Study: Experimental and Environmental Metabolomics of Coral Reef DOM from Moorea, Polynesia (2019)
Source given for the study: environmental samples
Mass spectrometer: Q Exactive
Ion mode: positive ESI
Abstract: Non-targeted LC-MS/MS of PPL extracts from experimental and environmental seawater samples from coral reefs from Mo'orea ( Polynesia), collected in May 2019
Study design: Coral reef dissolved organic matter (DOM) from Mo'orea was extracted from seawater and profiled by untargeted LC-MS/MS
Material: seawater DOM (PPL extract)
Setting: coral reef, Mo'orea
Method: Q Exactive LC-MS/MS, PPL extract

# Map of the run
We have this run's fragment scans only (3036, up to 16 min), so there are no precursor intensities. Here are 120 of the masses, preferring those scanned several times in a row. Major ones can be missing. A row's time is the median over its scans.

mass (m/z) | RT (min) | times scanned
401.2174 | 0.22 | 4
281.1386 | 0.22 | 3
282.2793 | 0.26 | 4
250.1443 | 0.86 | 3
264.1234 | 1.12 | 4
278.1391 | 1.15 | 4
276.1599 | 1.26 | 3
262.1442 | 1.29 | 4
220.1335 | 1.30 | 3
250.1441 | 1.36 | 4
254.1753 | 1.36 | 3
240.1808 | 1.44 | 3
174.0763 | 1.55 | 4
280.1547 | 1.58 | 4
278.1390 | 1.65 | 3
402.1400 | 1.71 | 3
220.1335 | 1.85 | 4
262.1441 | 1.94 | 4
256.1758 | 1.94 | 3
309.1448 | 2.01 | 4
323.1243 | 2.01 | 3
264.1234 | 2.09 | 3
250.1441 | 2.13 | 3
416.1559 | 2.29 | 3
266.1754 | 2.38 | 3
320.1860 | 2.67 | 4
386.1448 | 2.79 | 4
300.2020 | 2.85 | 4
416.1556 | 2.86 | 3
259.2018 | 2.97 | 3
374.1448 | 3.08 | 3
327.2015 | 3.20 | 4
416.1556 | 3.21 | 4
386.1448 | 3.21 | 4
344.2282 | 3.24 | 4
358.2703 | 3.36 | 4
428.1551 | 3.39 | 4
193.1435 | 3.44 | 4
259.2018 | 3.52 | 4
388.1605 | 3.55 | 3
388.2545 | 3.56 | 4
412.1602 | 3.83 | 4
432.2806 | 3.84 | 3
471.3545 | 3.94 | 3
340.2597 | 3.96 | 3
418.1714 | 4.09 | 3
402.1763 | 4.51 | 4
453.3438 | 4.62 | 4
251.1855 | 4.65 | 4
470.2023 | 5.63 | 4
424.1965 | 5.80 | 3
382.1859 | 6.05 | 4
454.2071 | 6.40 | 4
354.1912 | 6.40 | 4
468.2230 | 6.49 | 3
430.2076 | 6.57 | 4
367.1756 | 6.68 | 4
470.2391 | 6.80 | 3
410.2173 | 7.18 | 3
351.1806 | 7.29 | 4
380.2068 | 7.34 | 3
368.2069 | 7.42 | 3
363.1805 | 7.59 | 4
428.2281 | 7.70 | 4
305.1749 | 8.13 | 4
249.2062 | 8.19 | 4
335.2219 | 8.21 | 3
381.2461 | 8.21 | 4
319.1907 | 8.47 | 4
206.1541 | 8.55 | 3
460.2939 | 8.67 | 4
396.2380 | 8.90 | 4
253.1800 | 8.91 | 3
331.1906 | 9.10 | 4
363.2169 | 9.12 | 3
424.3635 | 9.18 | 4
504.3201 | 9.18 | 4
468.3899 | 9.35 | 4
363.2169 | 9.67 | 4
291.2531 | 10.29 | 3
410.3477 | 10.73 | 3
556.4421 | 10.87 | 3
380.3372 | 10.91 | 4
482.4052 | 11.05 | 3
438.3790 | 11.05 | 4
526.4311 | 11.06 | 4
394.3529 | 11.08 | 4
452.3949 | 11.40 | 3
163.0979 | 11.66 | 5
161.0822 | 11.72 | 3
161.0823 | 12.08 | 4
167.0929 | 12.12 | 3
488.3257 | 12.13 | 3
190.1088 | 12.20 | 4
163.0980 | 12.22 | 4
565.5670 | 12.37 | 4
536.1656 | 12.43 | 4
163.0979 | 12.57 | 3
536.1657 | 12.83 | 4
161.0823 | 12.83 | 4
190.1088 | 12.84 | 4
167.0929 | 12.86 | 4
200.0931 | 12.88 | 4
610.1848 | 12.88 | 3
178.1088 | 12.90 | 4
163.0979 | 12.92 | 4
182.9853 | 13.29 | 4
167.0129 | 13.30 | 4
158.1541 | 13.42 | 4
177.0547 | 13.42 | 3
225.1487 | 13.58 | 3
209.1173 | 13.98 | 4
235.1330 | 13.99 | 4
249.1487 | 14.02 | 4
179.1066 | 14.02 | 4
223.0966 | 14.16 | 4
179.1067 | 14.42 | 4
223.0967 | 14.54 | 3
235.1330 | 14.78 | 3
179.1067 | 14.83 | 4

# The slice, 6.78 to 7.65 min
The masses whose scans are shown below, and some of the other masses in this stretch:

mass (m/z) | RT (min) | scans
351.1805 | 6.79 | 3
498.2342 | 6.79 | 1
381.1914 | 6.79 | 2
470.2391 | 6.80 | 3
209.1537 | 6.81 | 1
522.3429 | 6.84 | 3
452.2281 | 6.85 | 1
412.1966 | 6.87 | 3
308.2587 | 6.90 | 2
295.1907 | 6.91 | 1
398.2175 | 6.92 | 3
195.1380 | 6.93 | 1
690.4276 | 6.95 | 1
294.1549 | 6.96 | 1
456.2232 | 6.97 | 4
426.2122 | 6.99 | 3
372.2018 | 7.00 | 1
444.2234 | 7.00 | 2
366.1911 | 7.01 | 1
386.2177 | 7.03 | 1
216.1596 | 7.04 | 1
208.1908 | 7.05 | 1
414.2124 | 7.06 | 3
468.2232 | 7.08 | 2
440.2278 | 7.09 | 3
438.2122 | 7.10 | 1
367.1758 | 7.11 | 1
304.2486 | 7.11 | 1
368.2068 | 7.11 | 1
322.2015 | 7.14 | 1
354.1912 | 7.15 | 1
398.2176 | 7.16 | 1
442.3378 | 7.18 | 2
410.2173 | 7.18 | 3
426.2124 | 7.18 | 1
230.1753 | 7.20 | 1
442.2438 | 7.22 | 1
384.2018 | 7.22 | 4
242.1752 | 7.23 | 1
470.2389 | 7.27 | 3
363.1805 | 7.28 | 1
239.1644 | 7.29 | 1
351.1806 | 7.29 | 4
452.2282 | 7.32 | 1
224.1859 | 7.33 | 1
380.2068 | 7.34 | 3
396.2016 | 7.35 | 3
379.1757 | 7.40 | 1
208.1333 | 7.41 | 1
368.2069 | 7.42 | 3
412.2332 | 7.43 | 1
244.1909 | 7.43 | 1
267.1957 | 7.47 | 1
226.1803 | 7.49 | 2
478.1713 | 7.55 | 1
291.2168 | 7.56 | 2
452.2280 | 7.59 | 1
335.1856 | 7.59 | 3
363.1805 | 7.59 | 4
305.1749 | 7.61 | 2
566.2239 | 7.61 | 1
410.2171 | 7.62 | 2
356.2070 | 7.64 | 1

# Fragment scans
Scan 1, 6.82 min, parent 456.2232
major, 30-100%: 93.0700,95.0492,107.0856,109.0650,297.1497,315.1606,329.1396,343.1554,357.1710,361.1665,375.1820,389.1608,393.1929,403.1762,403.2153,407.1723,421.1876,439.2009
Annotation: C22H34NO9+; most likely C22H30O9 as [M+NH4]+. No structure assigned.
Peak assignments:
93.0700: C7H9+
95.0492: C6H7O+
107.0856: C8H11+
109.0650: C7H9O+
297.1497: C19H21O3+
329.1396: C19H21O5+
357.1710: C21H25O5+
389.1608: C21H25O7+
403.1762: C22H27O7+ (2 H2O + NH3 lost)

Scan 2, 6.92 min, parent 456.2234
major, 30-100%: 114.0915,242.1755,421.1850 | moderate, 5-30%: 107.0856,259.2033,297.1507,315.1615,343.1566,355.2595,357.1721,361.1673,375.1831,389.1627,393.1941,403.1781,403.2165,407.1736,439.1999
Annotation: The ion is C22H34NO9+. A better scan would help confirm this.

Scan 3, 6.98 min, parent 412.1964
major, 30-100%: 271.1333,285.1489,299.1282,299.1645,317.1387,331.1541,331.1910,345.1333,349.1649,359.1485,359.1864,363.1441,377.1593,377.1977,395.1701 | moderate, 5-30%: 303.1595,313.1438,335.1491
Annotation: C20H30NO8+; most likely C20H26O8 as [M+NH4]+. No structure assigned.
Peak assignments:
271.1333: C17H19O3+
285.1489: C18H21O3+
299.1282: C18H19O4+
299.1645: C19H23O3+
303.1595: C18H23O4+
313.1438: C19H21O4+
317.1387: C18H21O5+
331.1541: C19H23O5+
335.1491: C18H23O6+ (C2H7NO2 lost)
345.1333: C19H21O6+
349.1649: C19H25O6+ (CH5NO2 lost)
359.1485: C20H23O6+ (2 H2O + NH3 lost)
363.1441: C19H23O7+
377.1593: C20H25O7+ (H2O + NH3 lost)
395.1701: C20H27O8+ (NH3 lost)

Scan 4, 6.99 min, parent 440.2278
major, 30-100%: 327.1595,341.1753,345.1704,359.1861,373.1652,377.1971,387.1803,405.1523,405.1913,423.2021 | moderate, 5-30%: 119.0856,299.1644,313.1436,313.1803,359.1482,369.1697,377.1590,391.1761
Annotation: C22H34NO8+; most likely C22H30O8 as [M+NH4]+. No structure assigned.
Peak assignments:
119.0856: C9H11+
299.1644: C19H23O3+
313.1436: C19H21O4+
313.1803: C20H25O3+
327.1595: C20H23O4+
341.1753: C21H25O4+
345.1704: C20H25O5+
359.1482: C20H23O6+
359.1861: C21H27O5+
369.1697: C22H25O5+
373.1652: C21H25O6+
377.1590: C20H25O7+
377.1971: C21H29O6+ (CH5NO2 lost)
387.1803: C22H27O6+ (2 H2O + NH3 lost)
391.1761: C21H27O7+
405.1913: C22H29O7+ (H2O + NH3 lost)
423.2021: C22H31O8+ (NH3 lost)

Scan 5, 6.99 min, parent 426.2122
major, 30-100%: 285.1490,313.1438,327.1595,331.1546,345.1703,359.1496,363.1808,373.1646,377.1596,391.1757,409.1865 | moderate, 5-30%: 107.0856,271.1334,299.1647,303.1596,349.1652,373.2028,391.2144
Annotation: C21H32NO8+; most likely C21H28O8 as [M+NH4]+. No structure assigned.
Peak assignments:
107.0856: C8H11+
285.1490: C18H21O3+
299.1647: C19H23O3+
303.1596: C18H23O4+
313.1438: C19H21O4+
327.1595: C20H23O4+
331.1546: C19H23O5+
345.1703: C20H25O5+
349.1652: C19H25O6+ (C2H7NO2 lost)
359.1496: C20H23O6+
363.1808: C20H27O6+ (CH5NO2 lost)
373.1646: C21H25O6+ (2 H2O + NH3 lost)
377.1596: C20H25O7+
391.1757: C21H27O7+ (H2O + NH3 lost)
409.1865: C21H29O8+ (NH3 lost)

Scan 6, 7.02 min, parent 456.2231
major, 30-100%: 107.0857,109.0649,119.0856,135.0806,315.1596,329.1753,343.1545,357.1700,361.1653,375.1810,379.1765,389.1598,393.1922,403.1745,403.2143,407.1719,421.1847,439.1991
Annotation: C22H34NO9+; most likely C22H30O9 as [M+NH4]+. No structure assigned.
Peak assignments:
107.0857: C8H11+
109.0649: C7H9O+
119.0856: C9H11+
135.0806: C9H11O+
315.1596: C19H23O4+
329.1753: C20H25O4+
343.1545: C20H23O5+
357.1700: C21H25O5+
361.1653: C20H25O6+
375.1810: C21H27O6+
379.1765: C20H27O7+ (C2H7NO2 lost)
389.1598: C21H25O7+
393.1922: C21H29O7+ (CH5NO2 lost)
403.1745: C22H27O7+ (2 H2O + NH3 lost)

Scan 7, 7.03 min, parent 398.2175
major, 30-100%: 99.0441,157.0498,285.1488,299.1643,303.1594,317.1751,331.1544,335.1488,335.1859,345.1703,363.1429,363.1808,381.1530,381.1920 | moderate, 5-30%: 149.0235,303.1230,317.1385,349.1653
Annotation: C20H32NO7+; most likely C20H28O7 as [M+NH4]+. No structure assigned.
Peak assignments:
99.0441: C5H7O2+
149.0235: C8H5O3+
157.0498: C7H9O4+
285.1488: C18H21O3+
299.1643: C19H23O3+
303.1230: C17H19O5+
303.1594: C18H23O4+
317.1385: C18H21O5+
317.1751: C19H25O4+
331.1544: C19H23O5+
335.1488: C18H23O6+
335.1859: C19H27O5+ (CH5NO2 lost)
345.1703: C20H25O5+ (2 H2O + NH3 lost)
349.1653: C19H25O6+
363.1808: C20H27O6+ (H2O + NH3 lost)
381.1920: C20H29O7+ (NH3 lost)

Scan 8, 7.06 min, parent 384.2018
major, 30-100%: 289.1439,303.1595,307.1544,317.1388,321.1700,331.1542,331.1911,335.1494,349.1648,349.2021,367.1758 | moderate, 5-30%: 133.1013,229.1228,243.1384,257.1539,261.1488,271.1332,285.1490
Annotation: C19H30NO7+; most likely C19H26O7 as [M+NH4]+. No structure assigned.
Peak assignments:
133.1013: C10H13+
243.1384: C16H19O2+
257.1539: C17H21O2+
261.1488: C16H21O3+
271.1332: C17H19O3+
285.1490: C18H21O3+
289.1439: C17H21O4+
303.1595: C18H23O4+
307.1544: C17H23O5+ (C2H7NO2 lost)
317.1388: C18H21O5+
321.1700: C18H25O5+ (CH5NO2 lost)
331.1542: C19H23O5+ (2 H2O + NH3 lost)
335.1494: C18H23O6+
349.1648: C19H25O6+ (H2O + NH3 lost)
367.1758: C19H27O7+ (NH3 lost)

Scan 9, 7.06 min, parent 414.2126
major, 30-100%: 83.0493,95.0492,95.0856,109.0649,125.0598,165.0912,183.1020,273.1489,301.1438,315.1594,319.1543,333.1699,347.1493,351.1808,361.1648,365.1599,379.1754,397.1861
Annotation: C20H32NO8+; most likely C20H28O8 as [M+NH4]+. No structure assigned.
Peak assignments:
83.0493: C5H7O+
95.0492: C6H7O+
95.0856: C7H11+
109.0649: C7H9O+
125.0598: C7H9O2+
165.0912: C10H13O2+
183.1020: C10H15O3+
273.1489: C17H21O3+
301.1438: C18H21O4+
315.1594: C19H23O4+
319.1543: C18H23O5+
333.1699: C19H25O5+
347.1493: C19H23O6+
351.1808: C19H27O6+ (CH5NO2 lost)
361.1648: C20H25O6+ (2 H2O + NH3 lost)
365.1599: C19H25O7+
379.1754: C20H27O7+ (H2O + NH3 lost)
397.1861: C20H29O8+ (NH3 lost)

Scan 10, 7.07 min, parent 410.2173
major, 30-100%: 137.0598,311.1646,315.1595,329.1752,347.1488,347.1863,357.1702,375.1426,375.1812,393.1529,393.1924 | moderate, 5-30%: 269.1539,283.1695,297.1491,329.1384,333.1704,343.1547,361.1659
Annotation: C21H32NO7+; most likely C21H28O7 as [M+NH4]+. No structure assigned.
Peak assignments:
137.0598: C8H9O2+
269.1539: C18H21O2+
283.1695: C19H23O2+
297.1491: C19H21O3+
311.1646: C20H23O3+
315.1595: C19H23O4+
329.1384: C19H21O5+
329.1752: C20H25O4+
333.1704: C19H25O5+ (C2H7NO2 lost)
343.1547: C20H23O5+
347.1488: C19H23O6+
347.1863: C20H27O5+ (CH5NO2 lost)
357.1702: C21H25O5+ (2 H2O + NH3 lost)
361.1659: C20H25O6+
375.1812: C21H27O6+ (H2O + NH3 lost)

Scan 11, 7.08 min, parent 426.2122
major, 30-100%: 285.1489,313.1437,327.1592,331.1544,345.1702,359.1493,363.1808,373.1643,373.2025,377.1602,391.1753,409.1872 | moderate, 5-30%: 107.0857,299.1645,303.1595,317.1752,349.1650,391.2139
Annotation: C21H32NO8+; most likely C21H28O8 as [M+NH4]+. No structure assigned.
Peak assignments:
107.0857: C8H11+
285.1489: C18H21O3+
299.1645: C19H23O3+
303.1595: C18H23O4+
313.1437: C19H21O4+
317.1752: C19H25O4+
327.1592: C20H23O4+
331.1544: C19H23O5+
345.1702: C20H25O5+
349.1650: C19H25O6+ (C2H7NO2 lost)
359.1493: C20H23O6+
363.1808: C20H27O6+ (CH5NO2 lost)
373.1643: C21H25O6+ (2 H2O + NH3 lost)
377.1602: C20H25O7+
391.1753: C21H27O7+ (H2O + NH3 lost)
409.1872: C21H29O8+ (NH3 lost)

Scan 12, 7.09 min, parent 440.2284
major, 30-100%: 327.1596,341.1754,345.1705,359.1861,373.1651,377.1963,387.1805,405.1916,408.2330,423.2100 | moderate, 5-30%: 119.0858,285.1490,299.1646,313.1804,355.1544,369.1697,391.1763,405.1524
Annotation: C22H34NO8+; most likely C22H30O8 as [M+NH4]+. No structure assigned.
Peak assignments:
119.0858: C9H11+
299.1646: C19H23O3+
313.1804: C20H25O3+
327.1596: C20H23O4+
341.1754: C21H25O4+
345.1705: C20H25O5+
355.1544: C21H23O5+
359.1861: C21H27O5+
369.1697: C22H25O5+
373.1651: C21H25O6+
377.1963: C21H29O6+ (CH5NO2 lost)
387.1805: C22H27O6+ (2 H2O + NH3 lost)
391.1763: C21H27O7+
405.1916: C22H29O7+ (H2O + NH3 lost)

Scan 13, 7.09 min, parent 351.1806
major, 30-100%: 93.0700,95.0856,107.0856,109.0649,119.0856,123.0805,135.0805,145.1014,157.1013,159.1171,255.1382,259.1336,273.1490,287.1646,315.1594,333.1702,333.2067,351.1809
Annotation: The ion is C19H27O6+.
Peak assignments:
93.0700: C7H9+
95.0856: C7H11+
107.0856: C8H11+
109.0649: C7H9O+
119.0856: C9H11+
123.0805: C8H11O+
135.0805: C9H11O+
145.1014: C11H13+
157.1013: C12H13+
159.1171: C12H15+
255.1382: C17H19O2+
259.1336: C16H19O3+ (C3H8O3 lost)
273.1490: C17H21O3+ (C2H6O3 lost)
287.1646: C18H23O3+ (CH2O2 + H2O lost)
315.1594: C19H23O4+ (2 H2O lost)
333.1702: C19H25O5+ (H2O lost)
351.1809: C19H27O6+ precursor

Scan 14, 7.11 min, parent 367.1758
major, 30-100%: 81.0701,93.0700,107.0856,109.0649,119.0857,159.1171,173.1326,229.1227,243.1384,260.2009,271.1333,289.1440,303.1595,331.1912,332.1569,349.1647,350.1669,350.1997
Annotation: C19H27O7+; most likely C19H26O7 as [M+H]+. No structure assigned.
Peak assignments:
81.0701: C6H9+
93.0700: C7H9+
107.0856: C8H11+
109.0649: C7H9O+
119.0857: C9H11+
159.1171: C12H15+
173.1326: C13H17+
229.1227: C15H17O2+
243.1384: C16H19O2+
271.1333: C17H19O3+
289.1440: C17H21O4+ (C2H6O3 lost)
303.1595: C18H23O4+ (CH2O2 + H2O lost)
349.1647: C19H25O6+ (H2O lost)

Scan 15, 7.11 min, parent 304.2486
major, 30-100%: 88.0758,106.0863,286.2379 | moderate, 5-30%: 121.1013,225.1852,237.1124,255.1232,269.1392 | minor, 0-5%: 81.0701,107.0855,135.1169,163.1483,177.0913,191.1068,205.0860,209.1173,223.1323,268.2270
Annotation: C16H34NO4+; most likely C16H33NO4 as [M+H]+. No structure assigned.
Possible structures for C16H33NO4 [M+H]+ (probability):
9% O=C(CCCCCCCCCCCO)N(CCO)CCO (in silico)
3% O=C(CCCCCCCCCCCO)OCCNCCO (in silico)
88% something else
Peak assignments:
88.0758: C4H10NO+
106.0863: C4H12NO2+
121.1013: C9H13+
225.1852: C14H25O2+
286.2379: C16H32NO3+ (H2O lost)

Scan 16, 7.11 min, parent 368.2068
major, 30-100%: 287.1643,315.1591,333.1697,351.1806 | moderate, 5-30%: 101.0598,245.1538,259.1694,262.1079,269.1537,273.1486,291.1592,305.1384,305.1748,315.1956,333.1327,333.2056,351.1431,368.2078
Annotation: C19H30NO6+; most likely C19H26O6 as [M+NH4]+. No structure assigned.
Peak assignments:
101.0598: C5H9O2+
245.1538: C16H21O2+
259.1694: C17H23O2+
269.1537: C18H21O2+
273.1486: C17H21O3+
287.1643: C18H23O3+
291.1592: C17H23O4+ (C2H7NO2 lost)
305.1384: C17H21O5+
305.1748: C18H25O4+ (CH5NO2 lost)
315.1591: C19H23O4+ (2 H2O + NH3 lost)
333.1697: C19H25O5+ (H2O + NH3 lost)
351.1806: C19H27O6+ (NH3 lost)
368.2078: C19H30NO6+ precursor

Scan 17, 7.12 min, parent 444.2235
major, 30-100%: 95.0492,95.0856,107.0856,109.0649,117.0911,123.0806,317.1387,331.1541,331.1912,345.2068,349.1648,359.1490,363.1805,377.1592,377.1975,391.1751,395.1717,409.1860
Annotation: C21H34NO9+; most likely C21H30O9 as [M+NH4]+. No structure assigned.
Peak assignments:
95.0492: C6H7O+
95.0856: C7H11+
107.0856: C8H11+
109.0649: C7H9O+
117.0911: C6H13O2+
123.0806: C8H11O+
317.1387: C18H21O5+
331.1541: C19H23O5+
331.1912: C20H27O4+
349.1648: C19H25O6+
359.1490: C20H23O6+
363.1805: C20H27O6+
377.1592: C20H25O7+
391.1751: C21H27O7+ (2 H2O + NH3 lost)
409.1860: C21H29O8+ (H2O + NH3 lost)

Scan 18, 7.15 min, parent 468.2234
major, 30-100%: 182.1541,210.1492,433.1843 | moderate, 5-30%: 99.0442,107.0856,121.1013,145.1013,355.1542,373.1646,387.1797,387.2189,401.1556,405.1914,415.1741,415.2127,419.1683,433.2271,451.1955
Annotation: The ion is C23H34NO9+.
Peak assignments:
99.0442: C5H7O2+
107.0856: C8H11+
121.1013: C9H13+
145.1013: C11H13+
182.1541: C11H20NO+
210.1492: C12H20NO2+
355.1542: C21H23O5+
373.1646: C21H25O6+
387.1797: C22H27O6+
405.1914: C22H29O7+ (CH5NO2 lost)
451.1955: C23H31O9+ (NH3 lost)

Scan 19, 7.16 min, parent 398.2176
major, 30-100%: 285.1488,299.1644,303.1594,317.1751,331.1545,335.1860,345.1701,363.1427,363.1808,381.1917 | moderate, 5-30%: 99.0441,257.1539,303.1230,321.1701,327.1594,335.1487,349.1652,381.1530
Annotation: C20H32NO7+; most likely C20H28O7 as [M+NH4]+. No structure assigned.
Peak assignments:
99.0441: C5H7O2+
257.1539: C17H21O2+
285.1488: C18H21O3+
299.1644: C19H23O3+
303.1230: C17H19O5+
303.1594: C18H23O4+
317.1751: C19H25O4+
321.1701: C18H25O5+ (C2H7NO2 lost)
327.1594: C20H23O4+
331.1545: C19H23O5+
335.1487: C18H23O6+
335.1860: C19H27O5+ (CH5NO2 lost)
345.1701: C20H25O5+ (2 H2O + NH3 lost)
349.1652: C19H25O6+
363.1808: C20H27O6+ (H2O + NH3 lost)
381.1917: C20H29O7+ (NH3 lost)

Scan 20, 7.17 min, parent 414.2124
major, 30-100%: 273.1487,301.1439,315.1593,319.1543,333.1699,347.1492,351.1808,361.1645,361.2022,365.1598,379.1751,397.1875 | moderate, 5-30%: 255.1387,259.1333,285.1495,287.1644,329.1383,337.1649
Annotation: C20H32NO8+; most likely C20H28O8 as [M+NH4]+. No structure assigned.
Peak assignments:
255.1387: C17H19O2+
273.1487: C17H21O3+
285.1495: C18H21O3+
287.1644: C18H23O3+
301.1439: C18H21O4+
315.1593: C19H23O4+
319.1543: C18H23O5+
329.1383: C19H21O5+
333.1699: C19H25O5+
337.1649: C18H25O6+ (C2H7NO2 lost)
347.1492: C19H23O6+
351.1808: C19H27O6+ (CH5NO2 lost)
361.1645: C20H25O6+ (2 H2O + NH3 lost)
365.1598: C19H25O7+
379.1751: C20H27O7+ (H2O + NH3 lost)

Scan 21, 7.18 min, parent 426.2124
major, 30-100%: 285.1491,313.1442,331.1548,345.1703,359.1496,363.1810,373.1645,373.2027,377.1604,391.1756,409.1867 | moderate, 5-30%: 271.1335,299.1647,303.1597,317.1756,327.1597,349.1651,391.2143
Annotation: C21H32NO8+; most likely C21H28O8 as [M+NH4]+. No structure assigned.
Peak assignments:
285.1491: C18H21O3+
299.1647: C19H23O3+
303.1597: C18H23O4+
313.1442: C19H21O4+
317.1756: C19H25O4+
327.1597: C20H23O4+
331.1548: C19H23O5+
345.1703: C20H25O5+
349.1651: C19H25O6+ (C2H7NO2 lost)
359.1496: C20H23O6+
363.1810: C20H27O6+ (CH5NO2 lost)
373.1645: C21H25O6+ (2 H2O + NH3 lost)
377.1604: C20H25O7+
391.1756: C21H27O7+ (H2O + NH3 lost)
409.1867: C21H29O8+ (NH3 lost)

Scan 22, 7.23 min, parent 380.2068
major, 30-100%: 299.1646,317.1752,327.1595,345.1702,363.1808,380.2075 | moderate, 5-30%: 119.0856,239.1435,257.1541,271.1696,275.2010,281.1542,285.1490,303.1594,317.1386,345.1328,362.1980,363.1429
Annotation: The ion is C20H30NO6+.
Peak assignments:
119.0856: C9H11+
239.1435: C17H19O+
257.1541: C17H21O2+
271.1696: C18H23O2+
275.2010: C18H27O2+
281.1542: C19H21O2+
285.1490: C18H21O3+
299.1646: C19H23O3+
303.1594: C18H23O4+ (C2H7NO2 lost)
317.1386: C18H21O5+
317.1752: C19H25O4+ (CH5NO2 lost)
327.1595: C20H23O4+ (2 H2O + NH3 lost)
345.1702: C20H25O5+ (H2O + NH3 lost)
363.1808: C20H27O6+ (NH3 lost)
380.2075: C20H30NO6+ precursor

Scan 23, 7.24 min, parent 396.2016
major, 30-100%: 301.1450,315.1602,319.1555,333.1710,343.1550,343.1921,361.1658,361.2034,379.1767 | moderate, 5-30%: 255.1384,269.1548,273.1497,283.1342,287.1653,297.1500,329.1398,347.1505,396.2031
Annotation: C20H30NO7+; most likely C20H26O7 as [M+NH4]+. No structure assigned.
Peak assignments:
255.1384: C17H19O2+
269.1548: C18H21O2+
273.1497: C17H21O3+
287.1653: C18H23O3+
315.1602: C19H23O4+
343.1550: C20H23O5+ (2 H2O + NH3 lost)
361.1658: C20H25O6+ (H2O + NH3 lost)
396.2031: C20H30NO7+ precursor

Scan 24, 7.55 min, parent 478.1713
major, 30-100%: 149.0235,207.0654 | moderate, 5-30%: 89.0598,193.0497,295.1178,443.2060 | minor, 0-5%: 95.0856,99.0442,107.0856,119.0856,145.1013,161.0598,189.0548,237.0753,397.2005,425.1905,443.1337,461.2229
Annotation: C23H28NO10+; most likely C23H24O10 as [M+NH4]+. No structure assigned.
Peak assignments:
89.0598: C4H9O2+
149.0235: C8H5O3+
193.0497: C10H9O4+
207.0654: C11H11O4+
295.1178: C15H19O6+

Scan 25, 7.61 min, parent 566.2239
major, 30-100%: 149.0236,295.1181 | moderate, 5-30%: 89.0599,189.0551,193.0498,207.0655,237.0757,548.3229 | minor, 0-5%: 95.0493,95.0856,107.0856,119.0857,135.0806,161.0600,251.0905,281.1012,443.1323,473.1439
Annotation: C27H36NO12+; most likely C27H32O12 as [M+NH4]+. No structure assigned.
Peak assignments:
89.0599: C4H9O2+
149.0236: C8H5O3+
189.0551: C11H9O3+
193.0498: C10H9O4+
207.0655: C11H11O4+
237.0757: C12H13O5+
295.1181: C15H19O6+

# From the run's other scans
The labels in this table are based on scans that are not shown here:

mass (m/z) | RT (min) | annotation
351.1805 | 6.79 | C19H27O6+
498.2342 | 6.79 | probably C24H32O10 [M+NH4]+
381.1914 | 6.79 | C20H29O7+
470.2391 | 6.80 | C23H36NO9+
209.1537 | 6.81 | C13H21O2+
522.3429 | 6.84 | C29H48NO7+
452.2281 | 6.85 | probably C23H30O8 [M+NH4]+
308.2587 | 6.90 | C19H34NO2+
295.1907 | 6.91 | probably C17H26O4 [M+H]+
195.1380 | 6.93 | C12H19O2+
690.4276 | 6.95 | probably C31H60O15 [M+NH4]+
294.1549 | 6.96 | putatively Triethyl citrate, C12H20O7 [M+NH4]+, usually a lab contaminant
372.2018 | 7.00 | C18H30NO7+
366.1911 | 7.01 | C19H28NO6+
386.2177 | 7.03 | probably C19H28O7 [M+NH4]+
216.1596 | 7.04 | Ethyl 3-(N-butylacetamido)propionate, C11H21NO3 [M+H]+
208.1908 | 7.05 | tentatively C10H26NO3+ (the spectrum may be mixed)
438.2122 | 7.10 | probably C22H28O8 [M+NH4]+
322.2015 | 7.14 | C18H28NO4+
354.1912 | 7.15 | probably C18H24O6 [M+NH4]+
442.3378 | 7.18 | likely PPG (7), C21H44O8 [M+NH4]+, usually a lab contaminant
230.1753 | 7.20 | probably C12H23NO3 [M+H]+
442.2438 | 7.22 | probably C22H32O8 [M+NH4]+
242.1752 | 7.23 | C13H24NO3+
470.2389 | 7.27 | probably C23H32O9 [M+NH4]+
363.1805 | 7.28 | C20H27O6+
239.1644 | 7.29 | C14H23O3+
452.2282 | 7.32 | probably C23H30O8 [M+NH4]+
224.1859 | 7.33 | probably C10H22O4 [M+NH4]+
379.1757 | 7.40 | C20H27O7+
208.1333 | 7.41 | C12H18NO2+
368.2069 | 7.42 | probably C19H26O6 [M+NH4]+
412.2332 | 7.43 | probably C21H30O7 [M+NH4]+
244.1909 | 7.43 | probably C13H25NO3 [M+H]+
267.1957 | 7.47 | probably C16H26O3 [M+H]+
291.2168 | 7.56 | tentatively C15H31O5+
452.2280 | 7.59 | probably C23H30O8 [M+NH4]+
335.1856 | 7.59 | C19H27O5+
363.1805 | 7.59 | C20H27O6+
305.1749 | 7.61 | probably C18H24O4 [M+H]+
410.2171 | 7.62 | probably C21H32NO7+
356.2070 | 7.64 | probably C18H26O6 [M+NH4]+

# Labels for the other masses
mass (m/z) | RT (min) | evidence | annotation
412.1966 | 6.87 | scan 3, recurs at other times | probably C20H26O8 [M+NH4]+ (perhaps background, or a peak's tail)
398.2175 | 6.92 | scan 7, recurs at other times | probably C20H28O7 [M+NH4]+ (perhaps background, or a peak's tail)
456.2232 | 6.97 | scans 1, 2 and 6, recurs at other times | probably C22H30O9 [M+NH4]+ (perhaps background, or a peak's tail)
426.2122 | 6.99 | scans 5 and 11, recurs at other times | probably C21H28O8 [M+NH4]+ (perhaps background, or a peak's tail)
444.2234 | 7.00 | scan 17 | probably C21H30O9 [M+NH4]+
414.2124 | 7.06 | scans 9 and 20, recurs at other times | probably C20H28O8 [M+NH4]+ (perhaps background, or a peak's tail)
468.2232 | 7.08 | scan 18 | C23H34NO9+
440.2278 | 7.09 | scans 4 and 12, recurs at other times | probably C22H30O8 [M+NH4]+ (perhaps background, or a peak's tail)
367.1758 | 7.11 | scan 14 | probably C19H26O7 [M+H]+
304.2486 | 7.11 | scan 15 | probably C16H33NO4 [M+H]+
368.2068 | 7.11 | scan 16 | probably C19H26O6 [M+NH4]+
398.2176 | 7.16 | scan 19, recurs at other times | probably C20H28O7 [M+NH4]+ (perhaps background, or a peak's tail)
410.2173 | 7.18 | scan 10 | probably C21H28O7 [M+NH4]+
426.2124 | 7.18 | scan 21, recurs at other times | probably C21H28O8 [M+NH4]+ (perhaps background, or a peak's tail)
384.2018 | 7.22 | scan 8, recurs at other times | probably C19H26O7 [M+NH4]+ (perhaps background, or a peak's tail)
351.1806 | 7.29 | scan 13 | C19H27O6+
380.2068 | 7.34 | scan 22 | C20H30NO6+
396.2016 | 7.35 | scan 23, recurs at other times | probably C20H26O7 [M+NH4]+ (perhaps background, or a peak's tail)
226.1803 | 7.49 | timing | probably [M+H-H2O]+ of the molecule that gives 244.1909 (C13H25NO3)
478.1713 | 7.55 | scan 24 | probably C23H24O10 [M+NH4]+
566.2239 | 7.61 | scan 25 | probably C27H32O12 [M+NH4]+

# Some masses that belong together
- At 7.43 min, 2 masses probably come from one molecule, C13H25NO3: 244.1909 [M+H]+ and 226.1803 [M+H-H2O]+.